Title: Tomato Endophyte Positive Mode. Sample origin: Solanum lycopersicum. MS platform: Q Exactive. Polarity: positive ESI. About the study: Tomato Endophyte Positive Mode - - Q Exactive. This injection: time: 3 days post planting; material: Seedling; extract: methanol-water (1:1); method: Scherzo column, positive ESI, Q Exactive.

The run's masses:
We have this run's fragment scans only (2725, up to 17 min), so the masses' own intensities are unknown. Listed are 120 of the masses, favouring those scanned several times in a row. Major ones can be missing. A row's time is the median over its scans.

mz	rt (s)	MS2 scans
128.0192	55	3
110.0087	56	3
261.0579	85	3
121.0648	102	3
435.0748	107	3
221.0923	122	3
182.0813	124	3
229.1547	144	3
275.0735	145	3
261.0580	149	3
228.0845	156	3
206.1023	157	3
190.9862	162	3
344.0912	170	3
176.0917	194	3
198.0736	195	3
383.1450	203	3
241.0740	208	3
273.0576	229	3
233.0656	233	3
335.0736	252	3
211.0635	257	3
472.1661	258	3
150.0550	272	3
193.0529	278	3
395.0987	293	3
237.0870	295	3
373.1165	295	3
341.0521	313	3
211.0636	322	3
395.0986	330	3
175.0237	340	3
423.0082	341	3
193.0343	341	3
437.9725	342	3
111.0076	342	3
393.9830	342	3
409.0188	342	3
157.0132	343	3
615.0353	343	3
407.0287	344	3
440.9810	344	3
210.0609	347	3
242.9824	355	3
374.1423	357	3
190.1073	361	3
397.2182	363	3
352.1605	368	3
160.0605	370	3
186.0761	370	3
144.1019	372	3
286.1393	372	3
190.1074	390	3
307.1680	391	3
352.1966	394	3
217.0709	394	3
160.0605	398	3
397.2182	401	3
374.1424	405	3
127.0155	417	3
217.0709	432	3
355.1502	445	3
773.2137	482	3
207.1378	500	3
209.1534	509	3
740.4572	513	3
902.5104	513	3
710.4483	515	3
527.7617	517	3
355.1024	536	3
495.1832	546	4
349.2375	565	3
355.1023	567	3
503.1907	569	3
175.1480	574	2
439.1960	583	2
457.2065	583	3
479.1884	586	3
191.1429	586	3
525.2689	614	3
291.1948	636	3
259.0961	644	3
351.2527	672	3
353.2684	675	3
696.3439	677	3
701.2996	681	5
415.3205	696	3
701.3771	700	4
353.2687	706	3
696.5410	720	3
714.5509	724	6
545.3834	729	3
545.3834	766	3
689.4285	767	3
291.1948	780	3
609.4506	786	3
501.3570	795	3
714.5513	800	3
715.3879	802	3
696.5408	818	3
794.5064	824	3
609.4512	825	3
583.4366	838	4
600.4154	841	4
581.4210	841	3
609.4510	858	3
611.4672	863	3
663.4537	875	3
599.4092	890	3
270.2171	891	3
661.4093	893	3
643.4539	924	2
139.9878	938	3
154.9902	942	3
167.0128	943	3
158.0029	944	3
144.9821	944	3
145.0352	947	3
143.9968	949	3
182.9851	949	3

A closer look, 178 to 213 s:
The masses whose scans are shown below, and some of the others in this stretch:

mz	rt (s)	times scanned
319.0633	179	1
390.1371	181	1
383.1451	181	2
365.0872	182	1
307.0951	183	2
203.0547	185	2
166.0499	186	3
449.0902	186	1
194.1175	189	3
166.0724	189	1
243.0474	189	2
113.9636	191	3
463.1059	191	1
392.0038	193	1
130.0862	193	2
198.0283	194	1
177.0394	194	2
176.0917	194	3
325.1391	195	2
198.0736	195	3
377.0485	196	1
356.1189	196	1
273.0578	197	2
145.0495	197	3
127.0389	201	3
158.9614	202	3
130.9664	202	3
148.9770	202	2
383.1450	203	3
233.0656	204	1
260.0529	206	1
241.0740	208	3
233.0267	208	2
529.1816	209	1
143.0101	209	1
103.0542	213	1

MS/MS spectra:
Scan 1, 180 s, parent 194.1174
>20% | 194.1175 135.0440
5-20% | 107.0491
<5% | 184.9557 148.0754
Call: The ion is C11H16NO2+.
Peak formulas, by exact mass:
  107.0491 C7H7O+
  135.0440 C8H7O2+
  194.1175 C11H16NO2+ (precursor)

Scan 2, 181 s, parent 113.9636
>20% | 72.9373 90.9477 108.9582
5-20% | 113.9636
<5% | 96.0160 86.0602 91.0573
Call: Likely iron adduct ion: FeC2H4NO+.

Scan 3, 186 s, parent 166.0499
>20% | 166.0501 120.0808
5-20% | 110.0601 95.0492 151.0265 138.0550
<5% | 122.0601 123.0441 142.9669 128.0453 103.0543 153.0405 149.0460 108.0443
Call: Ion C8H8NO3+, likely [M+H]+ of C8H7NO3; structure open.
Peak formulas, by exact mass:
  95.0492 C6H7O+
  108.0443 C6H6NO+
  110.0601 C6H8NO+
  122.0601 C7H8NO+
  123.0441 C7H7O2+
  138.0550 C7H8NO2+
  151.0265 C7H5NO3+•
  166.0501 C8H8NO3+ (precursor)
Structure candidates for C8H7NO3 [M+H]+, most likely first:
  Coixol, COc1ccc2nc(O)oc2c1: 45%
  5-methoxy-3H-1,3-benzoxazol-2-one, COc1ccc2oc(=O)[nH]c2c1: 11%
  not listed: 44%

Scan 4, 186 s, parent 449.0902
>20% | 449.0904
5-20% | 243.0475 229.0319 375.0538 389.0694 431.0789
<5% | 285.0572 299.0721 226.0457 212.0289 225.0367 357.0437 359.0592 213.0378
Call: Best ion formula, uncertain: C15H22NaO14+.
Peak formulas, by exact mass:
  213.0378 C7H10NaO6+
  225.0367 C8H10NaO6+
  229.0319 C7H10NaO7+
  243.0475 C8H12NaO7+
  285.0572 C10H14NaO8+
  375.0538 C12H16NaO12+
  389.0694 C13H18NaO12+
  431.0789 C15H20NaO13+
  449.0904 C15H22NaO14+ (precursor)

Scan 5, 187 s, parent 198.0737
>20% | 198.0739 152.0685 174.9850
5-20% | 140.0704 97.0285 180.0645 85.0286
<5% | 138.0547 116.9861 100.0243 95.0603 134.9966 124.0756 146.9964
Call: Ion C7H13NNaO4+, likely [M+Na]+ of C7H13NO4; structure open.
Peak formulas, by exact mass:
  85.0286 C4H5O2+
  97.0285 C5H5O2+
  124.0756 C7H10NO+
  138.0547 C7H8NO2+
  140.0704 C7H10NO2+
  152.0685 C6H11NNaO2+
  198.0739 C7H13NNaO4+ (precursor)
Structure candidates for C7H13NO4 [M+Na]+, most likely first:
  2-aminoheptanedioic acid, NC(CCCCC(=O)O)C(=O)O: 11%
  2-[[(1R)-1-carboxyethyl]amino]butanoic acid, CCC(NC(C)C(=O)O)C(=O)O: 3%
  not listed: 86%

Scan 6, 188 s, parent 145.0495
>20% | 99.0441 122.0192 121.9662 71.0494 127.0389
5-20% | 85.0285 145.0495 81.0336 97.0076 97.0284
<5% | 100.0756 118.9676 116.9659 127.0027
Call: The ion is C6H9O4+.
Peak formulas, by exact mass:
  71.0494 C4H7O+
  81.0336 C5H5O+
  85.0285 C4H5O2+
  97.0284 C5H5O2+
  99.0441 C5H7O2+
  127.0389 C6H7O3+
  145.0495 C6H9O4+ (precursor)

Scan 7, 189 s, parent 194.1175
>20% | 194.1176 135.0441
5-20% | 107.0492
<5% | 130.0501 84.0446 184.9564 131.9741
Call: The ion is C11H16NO2+.
Peak formulas, by exact mass:
  107.0492 C7H7O+
  135.0441 C8H7O2+
  194.1176 C11H16NO2+ (precursor)

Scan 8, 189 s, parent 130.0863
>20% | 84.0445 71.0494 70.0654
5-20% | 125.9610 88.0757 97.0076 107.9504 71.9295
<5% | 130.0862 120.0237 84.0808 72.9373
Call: Ion C6H12NO2+, likely [M+H]+ of C6H11NO2; structure open. A better scan would help confirm this.
Peak formulas, by exact mass:
  70.0654 C4H8N+
  71.0494 C4H7O+
  84.0445 C4H6NO+
  88.0757 C4H10NO+
  130.0862 C6H12NO2+ (precursor)
Structure candidates for C6H11NO2 [M+H]+, most likely first:
  4-Acetamidobutanal, CC(=O)NCCCC=O: 31%
  not listed: 69%

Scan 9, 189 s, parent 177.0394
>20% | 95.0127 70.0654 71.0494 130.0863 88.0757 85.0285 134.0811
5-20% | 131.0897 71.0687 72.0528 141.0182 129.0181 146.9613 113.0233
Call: Neutral losses: 2 H2O to 141.0182. Fragments with one fitting formula: 113.0233 C5H5O3+, 85.0285 C4H5O2+, 71.0494 C4H7O+. No formula scored well. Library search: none.

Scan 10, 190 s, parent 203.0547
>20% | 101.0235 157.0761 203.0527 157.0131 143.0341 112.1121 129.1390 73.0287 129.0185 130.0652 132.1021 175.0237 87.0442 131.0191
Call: Neutral losses: C2H4 to 175.0237, C2H6O to 157.0131, C2H4O2 to 143.0341. Fragments with one fitting formula: 129.0185 C5H5O4+, 101.0235 C4H5O3+, 87.0442 C4H7O2+, 73.0287 C3H5O2+. No formula scored well. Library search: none.

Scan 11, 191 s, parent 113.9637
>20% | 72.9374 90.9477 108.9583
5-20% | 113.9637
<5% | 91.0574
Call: Likely iron adduct ion: FeC2H4NO+.

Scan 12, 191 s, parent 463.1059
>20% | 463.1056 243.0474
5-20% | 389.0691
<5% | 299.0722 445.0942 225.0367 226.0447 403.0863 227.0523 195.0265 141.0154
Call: Best ion formula, uncertain: C16H24NaO14+.
Peak formulas, by exact mass:
  225.0367 C8H10NaO6+
  227.0523 C8H12NaO6+
  243.0474 C8H12NaO7+
  389.0691 C13H18NaO12+
  445.0942 C16H22NaO13+
  463.1056 C16H24NaO14+ (precursor)

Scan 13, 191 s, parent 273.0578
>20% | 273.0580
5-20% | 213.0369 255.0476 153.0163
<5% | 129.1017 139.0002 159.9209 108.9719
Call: Ion C9H14NaO8+, likely [M+Na]+ of C9H14O8; structure open.
Peak formulas, by exact mass:
  139.0002 C4H4NaO4+
  153.0163 C5H6NaO4+
  213.0369 C7H10NaO6+
  255.0476 C9H12NaO7+
  273.0580 C9H14NaO8+ (precursor)
Structure candidates for C9H14O8 [M+Na]+, most likely first:
  O=C1OC(C(O)CO)C(OCC(O)CO)=C1O: 11%
  not listed: 89%

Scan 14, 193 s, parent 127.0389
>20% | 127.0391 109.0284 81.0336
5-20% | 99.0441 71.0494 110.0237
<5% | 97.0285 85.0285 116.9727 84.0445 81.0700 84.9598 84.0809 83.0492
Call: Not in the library, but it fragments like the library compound (Cc1cc(O)c(C)o1) offset by +13.9793 = +O -H2. Formula C6H6O3, [M+H]+. The link is tentative.
Peak formulas, by exact mass:
  71.0494 C4H7O+
  81.0336 C5H5O+
  85.0285 C4H5O2+
  99.0441 C5H7O2+
  109.0284 C6H5O2+
  127.0391 C6H7O3+ (precursor)

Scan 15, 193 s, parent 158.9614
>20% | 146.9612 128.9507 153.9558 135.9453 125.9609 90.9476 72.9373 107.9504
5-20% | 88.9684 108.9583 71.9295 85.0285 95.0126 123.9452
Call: Reads as salt cluster ion.

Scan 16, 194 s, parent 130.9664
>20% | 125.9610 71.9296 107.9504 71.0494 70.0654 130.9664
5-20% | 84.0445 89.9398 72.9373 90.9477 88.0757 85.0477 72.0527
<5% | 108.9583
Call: Reads as inorganic or metal-containing ion.

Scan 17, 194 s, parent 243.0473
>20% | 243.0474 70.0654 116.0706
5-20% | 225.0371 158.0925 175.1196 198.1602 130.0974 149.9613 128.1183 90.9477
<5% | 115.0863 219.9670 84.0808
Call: Neutral losses: H2O to 225.0371. No formula scored well. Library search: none.

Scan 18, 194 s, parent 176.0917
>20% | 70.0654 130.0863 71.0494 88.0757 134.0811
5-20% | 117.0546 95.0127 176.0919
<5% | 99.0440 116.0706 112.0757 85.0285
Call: Elutes with scan 5, and together they fit one molecule, C7H13NO4, as [M+Na]+ there and [M+H]+ here. That would make the ion C7H14NO4+.
Peak formulas, by exact mass:
  70.0654 C4H8N+
  71.0494 C4H7O+
  88.0757 C4H10NO+
  95.0127 C5H3O2+
  99.0440 C5H7O2+
  116.0706 C5H10NO2+
  117.0546 C5H9O3+
  130.0863 C6H12NO2+
  134.0811 C5H12NO3+
  176.0919 C7H14NO4+ (precursor)
Structure candidates for C7H13NO4 [M+H]+, most likely first:
  5-acetamido-2-hydroxypentanoic acid, CC(=O)NCCCC(O)C(=O)O: 11%
  2-acetamido-5-hydroxypentanoic acid, CC(=O)NC(CCCO)C(=O)O (in silico): 7%
  not listed: 82%

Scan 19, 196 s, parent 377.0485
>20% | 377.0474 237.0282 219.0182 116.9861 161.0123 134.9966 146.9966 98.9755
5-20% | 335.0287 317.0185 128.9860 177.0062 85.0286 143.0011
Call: The ion is C12H18KO11+. Another ion of the same compound would help confirm this. Much of the strong signal is not assigned to this ion.

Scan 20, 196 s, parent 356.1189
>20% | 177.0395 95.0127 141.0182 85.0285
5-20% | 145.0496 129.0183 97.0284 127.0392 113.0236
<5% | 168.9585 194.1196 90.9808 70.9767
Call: Tentatively ascorbyl glucoside, O=C1OC(C(O)CO)C(O)=C1OC1OC(CO)C(O)C(O)C1O or a related isomer (C12H18O11, [M+NH4]+).
Peak formulas, by exact mass:
  85.0285 C4H5O2+
  95.0127 C5H3O2+
  97.0284 C5H5O2+
  113.0236 C5H5O3+
  127.0392 C6H7O3+
  129.0183 C5H5O4+
  141.0182 C6H5O4+
  145.0496 C6H9O4+
  177.0395 C6H9O6+

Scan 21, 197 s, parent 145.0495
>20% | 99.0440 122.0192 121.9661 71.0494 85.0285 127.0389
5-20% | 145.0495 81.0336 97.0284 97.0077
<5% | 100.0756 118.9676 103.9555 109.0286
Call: The ion is C6H9O4+.
Peak formulas, by exact mass:
  71.0494 C4H7O+
  81.0336 C5H5O+
  85.0285 C4H5O2+
  97.0284 C5H5O2+
  99.0440 C5H7O2+
  127.0389 C6H7O3+
  145.0495 C6H9O4+ (precursor)

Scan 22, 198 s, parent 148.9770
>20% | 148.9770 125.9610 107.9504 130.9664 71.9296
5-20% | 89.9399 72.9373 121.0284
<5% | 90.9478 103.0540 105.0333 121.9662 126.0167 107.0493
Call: Likely iron adduct ion: FeC2H7NO3+.

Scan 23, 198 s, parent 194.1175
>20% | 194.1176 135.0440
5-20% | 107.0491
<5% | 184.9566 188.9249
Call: The ion is C11H16NO2+.
Peak formulas, by exact mass:
  107.0491 C7H7O+
  135.0440 C8H7O2+
  194.1176 C11H16NO2+ (precursor)

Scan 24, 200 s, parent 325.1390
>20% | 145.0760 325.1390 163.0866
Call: Ion C15H21N2O6+, likely [M+H]+ of C15H20N2O6; structure open.
Peak formulas, by exact mass:
  145.0760 C9H9N2+
  163.0866 C9H11N2O+
  325.1390 C15H21N2O6+ (precursor)
Structure candidates for C15H20N2O6 [M+H]+, most likely first:
  Cc1ccc2nc(COC3OC(CO)C(O)C(O)C3O)[nH]c2c1 (in silico): 14%
  not listed: 86%

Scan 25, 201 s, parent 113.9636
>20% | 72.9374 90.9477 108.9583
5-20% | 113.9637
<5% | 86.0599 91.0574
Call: Likely iron adduct ion: FeC2H4NO+.

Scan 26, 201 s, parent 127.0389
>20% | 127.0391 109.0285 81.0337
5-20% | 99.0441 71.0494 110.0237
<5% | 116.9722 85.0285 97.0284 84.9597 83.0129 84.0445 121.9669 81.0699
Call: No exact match. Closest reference: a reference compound, Cc1cc(O)c(C)o1 ([M+H]+ 113.0597), shifted by +13.9793 (+O -H2). Ion C6H7O3+, neutral C6H6O3. The formula is firmer than the structure.
Peak formulas, by exact mass:
  71.0494 C4H7O+
  81.0337 C5H5O+
  83.0129 C4H3O2+
  85.0285 C4H5O2+
  99.0441 C5H7O2+
  109.0285 C6H5O2+
  127.0391 C6H7O3+ (precursor)

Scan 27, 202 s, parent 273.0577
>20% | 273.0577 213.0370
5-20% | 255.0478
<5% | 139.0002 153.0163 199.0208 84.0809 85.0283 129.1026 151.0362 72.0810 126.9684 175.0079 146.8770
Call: Ion C9H14NaO8+, likely [M+Na]+ of C9H14O8; structure open.
Peak formulas, by exact mass:
  85.0283 C4H5O2+
  139.0002 C4H4NaO4+
  153.0163 C5H6NaO4+
  199.0208 C6H8NaO6+
  213.0370 C7H10NaO6+
  255.0478 C9H12NaO7+
  273.0577 C9H14NaO8+ (precursor)
Structure candidates for C9H14O8 [M+Na]+, most likely first:
  O=C1OC(C(O)CO)C(OCC(O)CO)=C1O: 11%
  not listed: 89%

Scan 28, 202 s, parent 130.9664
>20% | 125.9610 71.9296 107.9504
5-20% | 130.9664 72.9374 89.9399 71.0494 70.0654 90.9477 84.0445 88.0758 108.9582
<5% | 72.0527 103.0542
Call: Reads as inorganic or metal-containing ion.

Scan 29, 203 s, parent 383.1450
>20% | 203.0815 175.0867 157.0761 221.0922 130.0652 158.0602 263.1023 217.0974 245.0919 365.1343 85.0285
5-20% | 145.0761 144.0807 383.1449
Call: Ion C17H23N2O8+, likely [M+H]+ of C17H22N2O8; structure open.
Peak formulas, by exact mass:
  85.0285 C4H5O2+
  130.0652 C9H8N+
  144.0807 C10H10N+
  145.0761 C9H9N2+
  157.0761 C10H9N2+
  158.0602 C10H8NO+
  175.0867 C10H11N2O+
  203.0815 C11H11N2O2+
  217.0974 C12H13N2O2+
  221.0922 C11H13N2O3+
  245.0919 C13H13N2O3+
  263.1023 C13H15N2O4+
  365.1343 C17H21N2O7+
  383.1449 C17H23N2O8+ (precursor)

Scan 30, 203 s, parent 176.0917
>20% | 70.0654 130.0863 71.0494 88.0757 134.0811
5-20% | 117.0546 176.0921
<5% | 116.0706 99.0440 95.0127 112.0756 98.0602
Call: This mass peaks at the same time as that of scan 5, and together they fit one molecule, C7H13NO4, as [M+Na]+ there and [M+H]+ here. That would make the ion C7H14NO4+.
Peak formulas, by exact mass:
  70.0654 C4H8N+
  71.0494 C4H7O+
  88.0757 C4H10NO+
  99.0440 C5H7O2+
  116.0706 C5H10NO2+
  117.0546 C5H9O3+
  130.0863 C6H12NO2+
  134.0811 C5H12NO3+
  176.0921 C7H14NO4+ (precursor)
Structure candidates for C7H13NO4 [M+H]+, most likely first:
  5-acetamido-2-hydroxypentanoic acid, CC(=O)NCCCC(O)C(=O)O: 11%
  2-acetamido-5-hydroxypentanoic acid, CC(=O)NC(CCCO)C(=O)O (in silico): 7%
  not listed: 82%

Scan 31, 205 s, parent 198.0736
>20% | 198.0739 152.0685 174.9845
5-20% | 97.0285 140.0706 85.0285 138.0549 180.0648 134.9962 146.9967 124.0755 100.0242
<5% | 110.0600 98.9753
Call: Ion C7H13NNaO4+, likely [M+Na]+ of C7H13NO4; structure open.
Peak formulas, by exact mass:
  85.0285 C4H5O2+
  97.0285 C5H5O2+
  110.0600 C6H8NO+
  124.0755 C7H10NO+
  138.0549 C7H8NO2+
  140.0706 C7H10NO2+
  152.0685 C6H11NNaO2+
  198.0739 C7H13NNaO4+ (precursor)
Structure candidates for C7H13NO4 [M+Na]+, most likely first:
  2-aminoheptanedioic acid, NC(CCCCC(=O)O)C(=O)O: 11%
  2-[[(1R)-1-carboxyethyl]amino]butanoic acid, CCC(NC(C)C(=O)O)C(=O)O: 3%
  not listed: 86%

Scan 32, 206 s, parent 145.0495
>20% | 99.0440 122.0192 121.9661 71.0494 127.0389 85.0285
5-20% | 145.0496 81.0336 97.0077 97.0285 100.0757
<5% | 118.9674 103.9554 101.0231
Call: The ion is C6H9O4+.
Peak formulas, by exact mass:
  71.0494 C4H7O+
  81.0336 C5H5O+
  85.0285 C4H5O2+
  97.0285 C5H5O2+
  99.0440 C5H7O2+
  127.0389 C6H7O3+
  145.0496 C6H9O4+ (precursor)

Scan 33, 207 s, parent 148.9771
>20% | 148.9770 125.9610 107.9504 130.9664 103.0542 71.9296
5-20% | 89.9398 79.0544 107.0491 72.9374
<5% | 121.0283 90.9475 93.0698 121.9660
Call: Likely iron adduct ion: FeC2H7NO3+.

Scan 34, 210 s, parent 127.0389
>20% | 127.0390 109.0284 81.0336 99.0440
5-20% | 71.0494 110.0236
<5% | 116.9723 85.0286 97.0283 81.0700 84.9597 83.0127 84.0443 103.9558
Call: Level 3: related to the [M+H]+ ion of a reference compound, Cc1cc(O)c(C)o1, with +O -H2 (+13.9793 Da). That gives C6H6O3 ([M+H]+). The scaffold is a hypothesis.
Peak formulas, by exact mass:
  71.0494 C4H7O+
  81.0336 C5H5O+
  83.0127 C4H3O2+
  85.0286 C4H5O2+
  99.0440 C5H7O2+
  109.0284 C6H5O2+
  127.0390 C6H7O3+ (precursor)

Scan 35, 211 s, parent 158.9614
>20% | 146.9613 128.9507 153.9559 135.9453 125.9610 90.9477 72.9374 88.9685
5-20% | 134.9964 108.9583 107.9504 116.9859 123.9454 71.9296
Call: Reads as salt cluster ion.

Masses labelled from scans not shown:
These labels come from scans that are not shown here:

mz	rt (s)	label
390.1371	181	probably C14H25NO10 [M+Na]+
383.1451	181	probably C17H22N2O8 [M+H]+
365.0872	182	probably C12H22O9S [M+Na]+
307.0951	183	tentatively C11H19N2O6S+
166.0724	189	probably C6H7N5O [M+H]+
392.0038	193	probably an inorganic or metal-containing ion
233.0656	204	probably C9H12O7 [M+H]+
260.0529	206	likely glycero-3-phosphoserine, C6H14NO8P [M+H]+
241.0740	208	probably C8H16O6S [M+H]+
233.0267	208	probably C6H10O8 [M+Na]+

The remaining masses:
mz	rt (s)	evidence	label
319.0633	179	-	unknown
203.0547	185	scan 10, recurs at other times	unknown (perhaps background, or a peak's tail)
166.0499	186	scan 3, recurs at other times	probably C8H7NO3 [M+H]+ (perhaps background, or a peak's tail)
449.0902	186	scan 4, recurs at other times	tentatively C15H22NaO14+ (perhaps background, or a peak's tail)
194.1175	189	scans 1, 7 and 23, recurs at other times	C11H16NO2+ (perhaps background, or a peak's tail)
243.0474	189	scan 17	unknown
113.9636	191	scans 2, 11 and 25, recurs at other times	probably an iron adduct ion (perhaps background, or a peak's tail)
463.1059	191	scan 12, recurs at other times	tentatively C16H24NaO14+ (perhaps background, or a peak's tail)
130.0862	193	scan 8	probably C6H11NO2 [M+H]+
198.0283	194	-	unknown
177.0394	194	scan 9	unknown
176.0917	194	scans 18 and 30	probably C7H13NO4 [M+H]+
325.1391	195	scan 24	probably C15H20N2O6 [M+H]+
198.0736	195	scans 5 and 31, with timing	probably [M+Na]+ of the molecule that gives 176.0917 (C7H13NO4)
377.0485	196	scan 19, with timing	probably [M+K]+ of the molecule that gives 356.1189 (tentatively ascorbyl glucoside or an isomer)
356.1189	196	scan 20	tentatively ascorbyl glucoside or an isomer, C12H18O11 [M+NH4]+
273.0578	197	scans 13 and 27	probably C9H14O8 [M+Na]+
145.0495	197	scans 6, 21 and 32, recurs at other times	C6H9O4+ (perhaps background, or a peak's tail)
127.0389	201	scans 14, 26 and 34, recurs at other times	probably C6H6O3 [M+H]+ (perhaps background, or a peak's tail)
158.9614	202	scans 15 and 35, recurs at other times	probably a salt cluster ion (perhaps background, or a peak's tail)
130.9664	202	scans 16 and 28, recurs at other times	probably an inorganic or metal-containing ion (perhaps background, or a peak's tail)
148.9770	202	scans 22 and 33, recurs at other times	probably an iron adduct ion (perhaps background, or a peak's tail)
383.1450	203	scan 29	probably C17H22N2O8 [M+H]+
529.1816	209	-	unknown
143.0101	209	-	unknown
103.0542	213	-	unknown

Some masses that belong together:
- At 194 s, 2 masses probably come from one molecule, C7H13NO4: 176.0917 [M+H]+ and 198.0736 [M+Na]+.
- At 196 s, 2 masses probably come from one molecule, tentatively ascorbyl glucoside or an isomer (C12H18O11): 356.1189 [M+NH4]+ and 377.0485 [M+K]+.